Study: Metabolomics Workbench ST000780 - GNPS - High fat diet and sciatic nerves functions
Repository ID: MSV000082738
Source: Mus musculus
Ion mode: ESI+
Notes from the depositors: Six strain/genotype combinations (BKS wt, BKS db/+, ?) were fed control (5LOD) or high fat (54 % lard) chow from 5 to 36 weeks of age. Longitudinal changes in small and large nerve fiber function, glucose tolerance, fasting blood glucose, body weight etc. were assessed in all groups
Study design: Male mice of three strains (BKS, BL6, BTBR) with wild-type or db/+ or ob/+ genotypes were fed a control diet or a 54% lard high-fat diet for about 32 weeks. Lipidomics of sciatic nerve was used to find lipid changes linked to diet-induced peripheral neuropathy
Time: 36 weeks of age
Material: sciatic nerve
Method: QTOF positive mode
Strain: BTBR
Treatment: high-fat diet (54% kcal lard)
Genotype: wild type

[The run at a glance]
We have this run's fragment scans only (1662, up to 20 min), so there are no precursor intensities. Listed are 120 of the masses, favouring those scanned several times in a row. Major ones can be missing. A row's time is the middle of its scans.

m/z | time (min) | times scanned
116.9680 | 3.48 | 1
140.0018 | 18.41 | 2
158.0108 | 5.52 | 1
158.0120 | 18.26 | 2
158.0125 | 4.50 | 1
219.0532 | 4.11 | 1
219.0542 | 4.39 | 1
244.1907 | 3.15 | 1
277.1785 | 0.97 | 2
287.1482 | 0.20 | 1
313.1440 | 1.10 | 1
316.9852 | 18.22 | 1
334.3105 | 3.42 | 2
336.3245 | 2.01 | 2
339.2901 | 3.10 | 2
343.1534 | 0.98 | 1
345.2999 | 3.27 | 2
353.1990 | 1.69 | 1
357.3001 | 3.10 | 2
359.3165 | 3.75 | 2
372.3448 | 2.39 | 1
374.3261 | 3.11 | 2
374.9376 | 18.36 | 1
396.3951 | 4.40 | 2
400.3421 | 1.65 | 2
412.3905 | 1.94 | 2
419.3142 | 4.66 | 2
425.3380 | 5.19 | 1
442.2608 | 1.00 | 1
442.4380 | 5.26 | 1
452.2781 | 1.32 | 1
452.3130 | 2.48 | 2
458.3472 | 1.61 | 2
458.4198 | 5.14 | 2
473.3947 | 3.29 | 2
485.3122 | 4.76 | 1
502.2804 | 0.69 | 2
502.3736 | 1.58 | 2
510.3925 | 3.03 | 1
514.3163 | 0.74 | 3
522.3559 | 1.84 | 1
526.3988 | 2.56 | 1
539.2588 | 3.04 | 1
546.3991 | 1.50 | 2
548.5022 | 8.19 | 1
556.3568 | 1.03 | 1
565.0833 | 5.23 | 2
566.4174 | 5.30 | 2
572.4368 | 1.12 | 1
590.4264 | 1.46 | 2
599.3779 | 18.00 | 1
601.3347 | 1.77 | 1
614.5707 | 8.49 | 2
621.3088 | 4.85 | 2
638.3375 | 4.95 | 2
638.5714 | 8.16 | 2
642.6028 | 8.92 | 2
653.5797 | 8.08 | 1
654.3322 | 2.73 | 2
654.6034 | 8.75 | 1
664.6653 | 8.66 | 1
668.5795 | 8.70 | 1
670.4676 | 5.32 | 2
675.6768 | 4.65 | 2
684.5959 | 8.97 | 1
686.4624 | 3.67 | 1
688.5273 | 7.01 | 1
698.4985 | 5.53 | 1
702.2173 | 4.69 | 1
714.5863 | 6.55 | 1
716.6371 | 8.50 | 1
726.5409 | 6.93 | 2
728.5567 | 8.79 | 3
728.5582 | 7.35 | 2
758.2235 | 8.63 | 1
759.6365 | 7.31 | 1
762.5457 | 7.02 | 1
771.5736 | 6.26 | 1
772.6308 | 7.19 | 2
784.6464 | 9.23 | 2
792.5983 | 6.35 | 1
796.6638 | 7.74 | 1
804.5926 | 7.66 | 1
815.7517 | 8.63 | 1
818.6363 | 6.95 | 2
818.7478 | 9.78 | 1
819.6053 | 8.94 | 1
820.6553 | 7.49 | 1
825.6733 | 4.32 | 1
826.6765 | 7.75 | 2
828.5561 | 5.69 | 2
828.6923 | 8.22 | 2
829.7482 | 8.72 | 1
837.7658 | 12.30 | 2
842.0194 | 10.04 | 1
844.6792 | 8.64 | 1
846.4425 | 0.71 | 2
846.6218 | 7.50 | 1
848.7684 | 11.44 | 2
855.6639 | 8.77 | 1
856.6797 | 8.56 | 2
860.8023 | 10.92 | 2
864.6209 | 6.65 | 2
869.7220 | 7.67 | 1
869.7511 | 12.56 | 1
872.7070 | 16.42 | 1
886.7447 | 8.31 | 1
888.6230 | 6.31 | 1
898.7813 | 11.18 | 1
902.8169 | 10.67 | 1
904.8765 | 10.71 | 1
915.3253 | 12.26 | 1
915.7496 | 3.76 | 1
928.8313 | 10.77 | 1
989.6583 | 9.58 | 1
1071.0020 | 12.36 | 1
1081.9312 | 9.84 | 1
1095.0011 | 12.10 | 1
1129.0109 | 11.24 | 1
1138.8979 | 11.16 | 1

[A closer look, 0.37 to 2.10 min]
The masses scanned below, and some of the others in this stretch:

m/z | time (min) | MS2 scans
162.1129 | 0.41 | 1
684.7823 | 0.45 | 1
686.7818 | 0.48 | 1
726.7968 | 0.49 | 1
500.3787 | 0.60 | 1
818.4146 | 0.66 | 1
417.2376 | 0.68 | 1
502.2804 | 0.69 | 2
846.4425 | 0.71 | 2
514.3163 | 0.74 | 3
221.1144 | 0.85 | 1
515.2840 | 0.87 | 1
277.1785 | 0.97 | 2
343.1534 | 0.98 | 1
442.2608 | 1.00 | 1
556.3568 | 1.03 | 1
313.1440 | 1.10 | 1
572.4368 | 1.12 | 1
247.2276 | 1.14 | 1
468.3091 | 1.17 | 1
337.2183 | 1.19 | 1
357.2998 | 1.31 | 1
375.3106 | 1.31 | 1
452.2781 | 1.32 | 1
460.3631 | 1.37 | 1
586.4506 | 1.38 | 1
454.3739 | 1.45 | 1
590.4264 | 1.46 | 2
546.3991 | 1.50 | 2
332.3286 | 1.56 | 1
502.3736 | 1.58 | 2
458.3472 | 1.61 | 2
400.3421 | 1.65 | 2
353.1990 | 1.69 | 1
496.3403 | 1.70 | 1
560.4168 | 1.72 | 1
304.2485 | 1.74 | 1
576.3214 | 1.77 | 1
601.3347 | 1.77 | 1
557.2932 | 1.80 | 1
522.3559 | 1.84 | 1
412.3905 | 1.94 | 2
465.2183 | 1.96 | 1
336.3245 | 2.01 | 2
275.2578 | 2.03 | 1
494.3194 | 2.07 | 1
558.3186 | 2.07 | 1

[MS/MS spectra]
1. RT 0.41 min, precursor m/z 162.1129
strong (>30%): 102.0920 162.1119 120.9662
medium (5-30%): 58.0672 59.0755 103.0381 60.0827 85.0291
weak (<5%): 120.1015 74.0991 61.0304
The ion is C7H16NO3+.
Assigned peaks:
  85.0291 C4H5O2+
  102.0920 C5H12NO+ (C2H4O2 lost)
  103.0381 C4H7O3+ (C3H9N lost)
  162.1119 C7H16NO3+ (precursor)

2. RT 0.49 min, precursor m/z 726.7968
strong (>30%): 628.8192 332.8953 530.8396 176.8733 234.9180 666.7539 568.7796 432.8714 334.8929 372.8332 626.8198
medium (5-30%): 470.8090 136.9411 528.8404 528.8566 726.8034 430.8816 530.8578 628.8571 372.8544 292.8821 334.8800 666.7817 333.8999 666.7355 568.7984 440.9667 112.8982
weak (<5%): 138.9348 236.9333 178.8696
Likely salt cluster ion: C7H13O22P2Na6K2+.

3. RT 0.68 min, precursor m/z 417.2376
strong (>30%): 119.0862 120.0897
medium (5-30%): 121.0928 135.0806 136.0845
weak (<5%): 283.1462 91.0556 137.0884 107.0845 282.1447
Fragments with one fitting formula: 119.0862 C9H11+. Candidate ion formulas, none certain: C23H33N2O5+ 0.23. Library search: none.

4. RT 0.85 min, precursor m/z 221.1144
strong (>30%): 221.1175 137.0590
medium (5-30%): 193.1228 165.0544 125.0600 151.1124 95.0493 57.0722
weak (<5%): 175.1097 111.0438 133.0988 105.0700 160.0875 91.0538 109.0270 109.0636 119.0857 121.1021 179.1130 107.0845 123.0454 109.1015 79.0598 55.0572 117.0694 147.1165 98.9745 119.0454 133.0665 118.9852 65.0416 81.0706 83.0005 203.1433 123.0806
Losses from the precursor: CH2O2 to 175.1097. Fragments with one fitting formula: 151.1124 C10H15O+. No confident formula. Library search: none.

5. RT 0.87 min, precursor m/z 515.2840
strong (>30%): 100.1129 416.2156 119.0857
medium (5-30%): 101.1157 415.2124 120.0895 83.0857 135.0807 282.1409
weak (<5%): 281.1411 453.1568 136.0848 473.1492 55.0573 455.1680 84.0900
Fragments with one fitting formula: 119.0857 C9H11+, 100.1129 C6H14N+, 83.0857 C6H11+. No confident formula. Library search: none.

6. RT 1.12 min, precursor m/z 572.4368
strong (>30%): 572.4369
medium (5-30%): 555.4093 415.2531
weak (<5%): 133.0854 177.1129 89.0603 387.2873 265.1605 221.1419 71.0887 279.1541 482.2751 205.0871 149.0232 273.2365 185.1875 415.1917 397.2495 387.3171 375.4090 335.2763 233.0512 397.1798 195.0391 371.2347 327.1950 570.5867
Likely formula C28H58O10 ([M+NH4]+, ion C28H62NO10+). Class: Organooxygen compounds.
Chance of each structure for C28H58O10 [M+NH4]+:
  CCCCCCCCCCOCCOCCOCCOCCOCCOCCOCCOCCOCCO, p=0.52
  CC(C)CCCCCCCOCCOCCOCCOCCOCCOCCOCCOCCOCCO, p=0.06
  other, p=0.42
Assigned peaks:
  89.0603 C4H9O2+
  133.0854 C6H13O3+
  149.0232 C8H5O3+
  177.1129 C8H17O4+
  205.0871 C12H13O3+
  265.1605 C19H21O+
  415.2531 C18H39O10+
  555.4093 C28H59O10+ (NH3 lost)
  572.4369 C28H62NO10+ (precursor)

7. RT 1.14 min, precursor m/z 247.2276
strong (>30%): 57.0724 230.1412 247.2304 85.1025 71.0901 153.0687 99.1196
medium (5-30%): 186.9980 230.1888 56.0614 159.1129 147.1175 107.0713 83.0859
The ion is C14H31O3+. This scan alone may not settle the call.

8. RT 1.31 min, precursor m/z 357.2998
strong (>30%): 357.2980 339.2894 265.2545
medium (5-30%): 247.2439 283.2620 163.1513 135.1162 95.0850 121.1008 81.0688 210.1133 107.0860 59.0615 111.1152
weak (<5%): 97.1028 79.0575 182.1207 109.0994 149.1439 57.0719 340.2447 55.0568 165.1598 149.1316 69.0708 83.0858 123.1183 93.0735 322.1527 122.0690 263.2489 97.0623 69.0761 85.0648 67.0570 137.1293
The ion is C21H41O4+. Class: Glycerolipids.
Assigned peaks:
  69.0708 C5H9+
  81.0688 C6H9+
  83.0858 C6H11+
  95.0850 C7H11+
  107.0860 C8H11+
  121.1008 C9H13+
  135.1162 C10H15+
  149.1316 C11H17+
  247.2439 C18H31+
  265.2545 C18H33O+ (C3H8O3 lost)
  283.2620 C18H35O2+ (C3H6O2 lost)
  339.2894 C21H39O3+ (H2O lost)
  357.2980 C21H41O4+ (precursor)

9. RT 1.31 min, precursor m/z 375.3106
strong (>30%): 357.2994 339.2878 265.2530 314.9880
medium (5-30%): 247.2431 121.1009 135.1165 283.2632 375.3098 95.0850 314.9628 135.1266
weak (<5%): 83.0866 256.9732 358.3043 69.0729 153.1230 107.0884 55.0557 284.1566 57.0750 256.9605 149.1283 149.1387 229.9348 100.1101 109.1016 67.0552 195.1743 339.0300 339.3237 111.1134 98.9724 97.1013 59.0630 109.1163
Tentatively the lipid MG 18:0;O (C21H42O5, [M+H]+).
Assigned peaks:
  83.0866 C6H11+
  95.0850 C7H11+
  121.1009 C9H13+
  135.1165 C10H15+
  247.2431 C18H31+
  265.2530 C18H33O+
  283.2632 C18H35O2+ (C3H8O3 lost)
  339.2878 C21H39O3+ (2 H2O lost)
  357.2994 C21H41O4+ (H2O lost)
  375.3098 C21H43O5+ (precursor)

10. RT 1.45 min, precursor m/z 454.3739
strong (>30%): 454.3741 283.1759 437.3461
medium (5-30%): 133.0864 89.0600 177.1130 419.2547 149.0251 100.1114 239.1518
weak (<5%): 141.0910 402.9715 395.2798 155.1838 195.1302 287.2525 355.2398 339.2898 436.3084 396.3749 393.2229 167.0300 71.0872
Likely formula C23H48O7 ([M+NH4]+, ion C23H52NO7+). Class: Organooxygen compounds.
Chance of each structure for C23H48O7 [M+NH4]+:
  CCCCCCCCCCCOCCOCCOCCOCCOCCOCCO, p=0.39
  CCCCCCCCCC(C)OCCOCCOCCOCCOCCOCCO (in silico), p=0.03
  other, p=0.58
Assigned peaks:
  89.0600 C4H9O2+
  133.0864 C6H13O3+
  141.0910 C8H13O2+
  177.1130 C8H17O4+
  283.1759 C12H27O7+
  437.3461 C23H49O7+ (NH3 lost)
  454.3741 C23H52NO7+ (precursor)

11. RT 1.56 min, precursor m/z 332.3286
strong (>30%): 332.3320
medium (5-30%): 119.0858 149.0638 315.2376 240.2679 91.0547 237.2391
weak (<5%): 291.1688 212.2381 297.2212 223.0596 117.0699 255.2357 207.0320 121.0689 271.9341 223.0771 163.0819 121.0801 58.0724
Tentatively dodecyl-[(4-ethylphenyl)methyl]-dimethylazanium, CCCCCCCCCCCC[N+](C)(C)Cc1ccc(CC)cc1 or a related isomer (C23H42N, [M]+). This scan alone may not settle the call.
Assigned peaks:
  91.0547 C7H7+
  117.0699 C9H9+
  119.0858 C9H11+
  212.2381 C14H30N+
  240.2679 C16H34N+ (C7H8 lost)
  332.3320 C23H42N+ (precursor)

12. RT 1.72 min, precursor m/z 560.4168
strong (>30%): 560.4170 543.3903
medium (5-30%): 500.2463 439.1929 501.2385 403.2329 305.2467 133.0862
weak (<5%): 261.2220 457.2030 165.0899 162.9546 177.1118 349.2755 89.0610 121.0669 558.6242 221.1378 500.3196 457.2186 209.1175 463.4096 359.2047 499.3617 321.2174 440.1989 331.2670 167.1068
Likely formula C30H54O8 ([M+NH4]+, ion C30H58NO8+).
Chance of each structure for C30H54O8 [M+NH4]+:
  CCCCCCCCCCc1ccc(OCCOCCOCCOCCOCCOCCOCCO)cc1 (in silico), p=0.17
  other, p=0.83
Assigned peaks:
  209.1175 C12H17O3+
  261.2220 C18H29O+
  305.2467 C20H33O2+
  403.2329 C20H35O8+
  543.3903 C30H55O8+ (NH3 lost)
  560.4170 C30H58NO8+ (precursor)

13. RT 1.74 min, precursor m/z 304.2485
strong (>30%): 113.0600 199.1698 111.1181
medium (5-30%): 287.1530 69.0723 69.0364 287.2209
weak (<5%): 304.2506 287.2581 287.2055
Tentative composition C16H34NO4+. This spectrum alone may not be enough to confirm it.
Chance of each structure for C16H30O4 [M+NH4]+:
  2,2,4-Trimethyl-1,3-pentadienol diisobutyrate, CC(C)C(=O)OCC(C)(C)C(OC(=O)C(C)C)C(C)C, p=0.40
  (3-butanoyloxy-2,2,4-trimethylpentyl) butanoate, CCCC(=O)OCC(C)(C)C(OC(=O)CCC)C(C)C, p=0.04
  other, p=0.56
Assigned peaks:
  113.0600 C6H9O2+
  199.1698 C12H23O2+
  287.2209 C16H31O4+ (NH3 lost)
  304.2506 C16H34NO4+ (precursor)

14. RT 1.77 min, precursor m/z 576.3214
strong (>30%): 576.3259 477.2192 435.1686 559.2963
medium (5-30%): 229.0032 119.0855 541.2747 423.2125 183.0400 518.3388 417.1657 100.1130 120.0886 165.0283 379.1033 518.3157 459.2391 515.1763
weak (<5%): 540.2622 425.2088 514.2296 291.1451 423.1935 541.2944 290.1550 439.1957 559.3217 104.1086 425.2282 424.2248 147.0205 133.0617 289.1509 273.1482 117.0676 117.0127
Losses from the precursor: NH3 to 559.2963. Fragments with one fitting formula: 119.0855 C9H11+, 100.1130 C6H14N+. No confident formula. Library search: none.

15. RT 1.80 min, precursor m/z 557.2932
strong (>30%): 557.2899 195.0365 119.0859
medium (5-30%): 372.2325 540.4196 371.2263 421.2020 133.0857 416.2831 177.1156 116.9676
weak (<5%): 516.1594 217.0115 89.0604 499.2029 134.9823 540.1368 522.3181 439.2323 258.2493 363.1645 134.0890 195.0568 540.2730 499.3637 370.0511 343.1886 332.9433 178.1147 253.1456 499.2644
Fragments with one fitting formula: 119.0859 C9H11+, 89.0604 C4H9O2+. No confident formula. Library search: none.

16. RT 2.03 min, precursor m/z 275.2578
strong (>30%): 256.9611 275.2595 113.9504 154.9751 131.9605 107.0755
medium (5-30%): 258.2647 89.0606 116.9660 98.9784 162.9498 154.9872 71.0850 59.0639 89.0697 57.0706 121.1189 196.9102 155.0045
Tentative composition C16H35O3+. This spectrum alone may not be enough to confirm it. Much of the strong signal is not assigned to this ion.

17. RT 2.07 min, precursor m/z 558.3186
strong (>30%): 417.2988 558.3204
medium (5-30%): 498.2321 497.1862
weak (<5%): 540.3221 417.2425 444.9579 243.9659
The ion is C28H49NO8P+. Class: Glycerophospholipids.
Assigned peaks:
  417.2425 C21H38O6P+
  417.2988 C26H41O4+
  558.3204 C28H49NO8P+ (precursor)

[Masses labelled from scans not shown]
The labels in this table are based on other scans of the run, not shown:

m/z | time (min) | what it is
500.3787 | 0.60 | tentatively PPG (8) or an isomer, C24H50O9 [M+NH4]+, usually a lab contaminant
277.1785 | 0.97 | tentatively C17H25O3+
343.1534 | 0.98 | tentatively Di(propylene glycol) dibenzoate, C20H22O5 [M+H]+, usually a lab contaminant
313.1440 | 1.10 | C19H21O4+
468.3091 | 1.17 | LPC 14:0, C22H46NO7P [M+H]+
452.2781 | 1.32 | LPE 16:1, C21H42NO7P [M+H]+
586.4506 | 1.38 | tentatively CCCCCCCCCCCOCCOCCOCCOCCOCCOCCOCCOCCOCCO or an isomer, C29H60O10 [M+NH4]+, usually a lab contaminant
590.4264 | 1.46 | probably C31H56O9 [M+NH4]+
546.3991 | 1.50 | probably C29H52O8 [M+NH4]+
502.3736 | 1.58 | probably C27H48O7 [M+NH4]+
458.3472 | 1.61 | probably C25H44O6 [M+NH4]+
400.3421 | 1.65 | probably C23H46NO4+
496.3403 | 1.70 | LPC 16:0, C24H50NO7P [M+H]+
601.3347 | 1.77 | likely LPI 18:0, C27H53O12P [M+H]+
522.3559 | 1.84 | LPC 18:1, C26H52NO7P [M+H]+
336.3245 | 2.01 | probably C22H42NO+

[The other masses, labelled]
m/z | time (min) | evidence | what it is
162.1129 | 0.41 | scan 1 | C7H16NO3+
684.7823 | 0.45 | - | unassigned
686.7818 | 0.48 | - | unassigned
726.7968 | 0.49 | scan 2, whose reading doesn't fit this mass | unassigned
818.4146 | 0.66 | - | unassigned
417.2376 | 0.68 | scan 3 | unassigned
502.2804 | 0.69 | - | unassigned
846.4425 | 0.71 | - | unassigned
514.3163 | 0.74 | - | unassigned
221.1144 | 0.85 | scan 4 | unassigned
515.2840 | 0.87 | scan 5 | unassigned
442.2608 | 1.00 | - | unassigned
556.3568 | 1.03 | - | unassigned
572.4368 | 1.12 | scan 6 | probably C28H58O10 [M+NH4]+
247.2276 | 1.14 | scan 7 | probably C14H31O3+
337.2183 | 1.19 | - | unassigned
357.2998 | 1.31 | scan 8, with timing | probably [M+H-H2O]+ of the molecule that gives 375.3106 (tentatively MG 18:0;O)
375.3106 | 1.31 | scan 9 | tentatively MG 18:0;O, C21H42O5 [M+H]+
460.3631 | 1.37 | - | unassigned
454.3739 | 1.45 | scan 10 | probably C23H48O7 [M+NH4]+
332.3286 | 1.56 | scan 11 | tentatively dodecyl-[(4-ethylphenyl)methyl]-dimethylazanium or an isomer, C23H42N [M]+, usually a lab contaminant
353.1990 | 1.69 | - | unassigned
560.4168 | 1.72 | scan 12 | probably C30H54O8 [M+NH4]+
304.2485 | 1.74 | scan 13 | tentatively C16H34NO4+
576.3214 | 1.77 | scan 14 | unassigned
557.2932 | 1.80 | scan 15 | unassigned
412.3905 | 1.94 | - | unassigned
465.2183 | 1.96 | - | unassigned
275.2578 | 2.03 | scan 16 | tentatively C16H35O3+ (the spectrum may be mixed)
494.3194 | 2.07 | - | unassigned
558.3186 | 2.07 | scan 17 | C28H49NO8P+

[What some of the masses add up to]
- At 1.31 min, 2 masses probably come from one molecule, tentatively MG 18:0;O (C21H42O5): 375.3106 [M+H]+ and 357.2998 [M+H-H2O]+.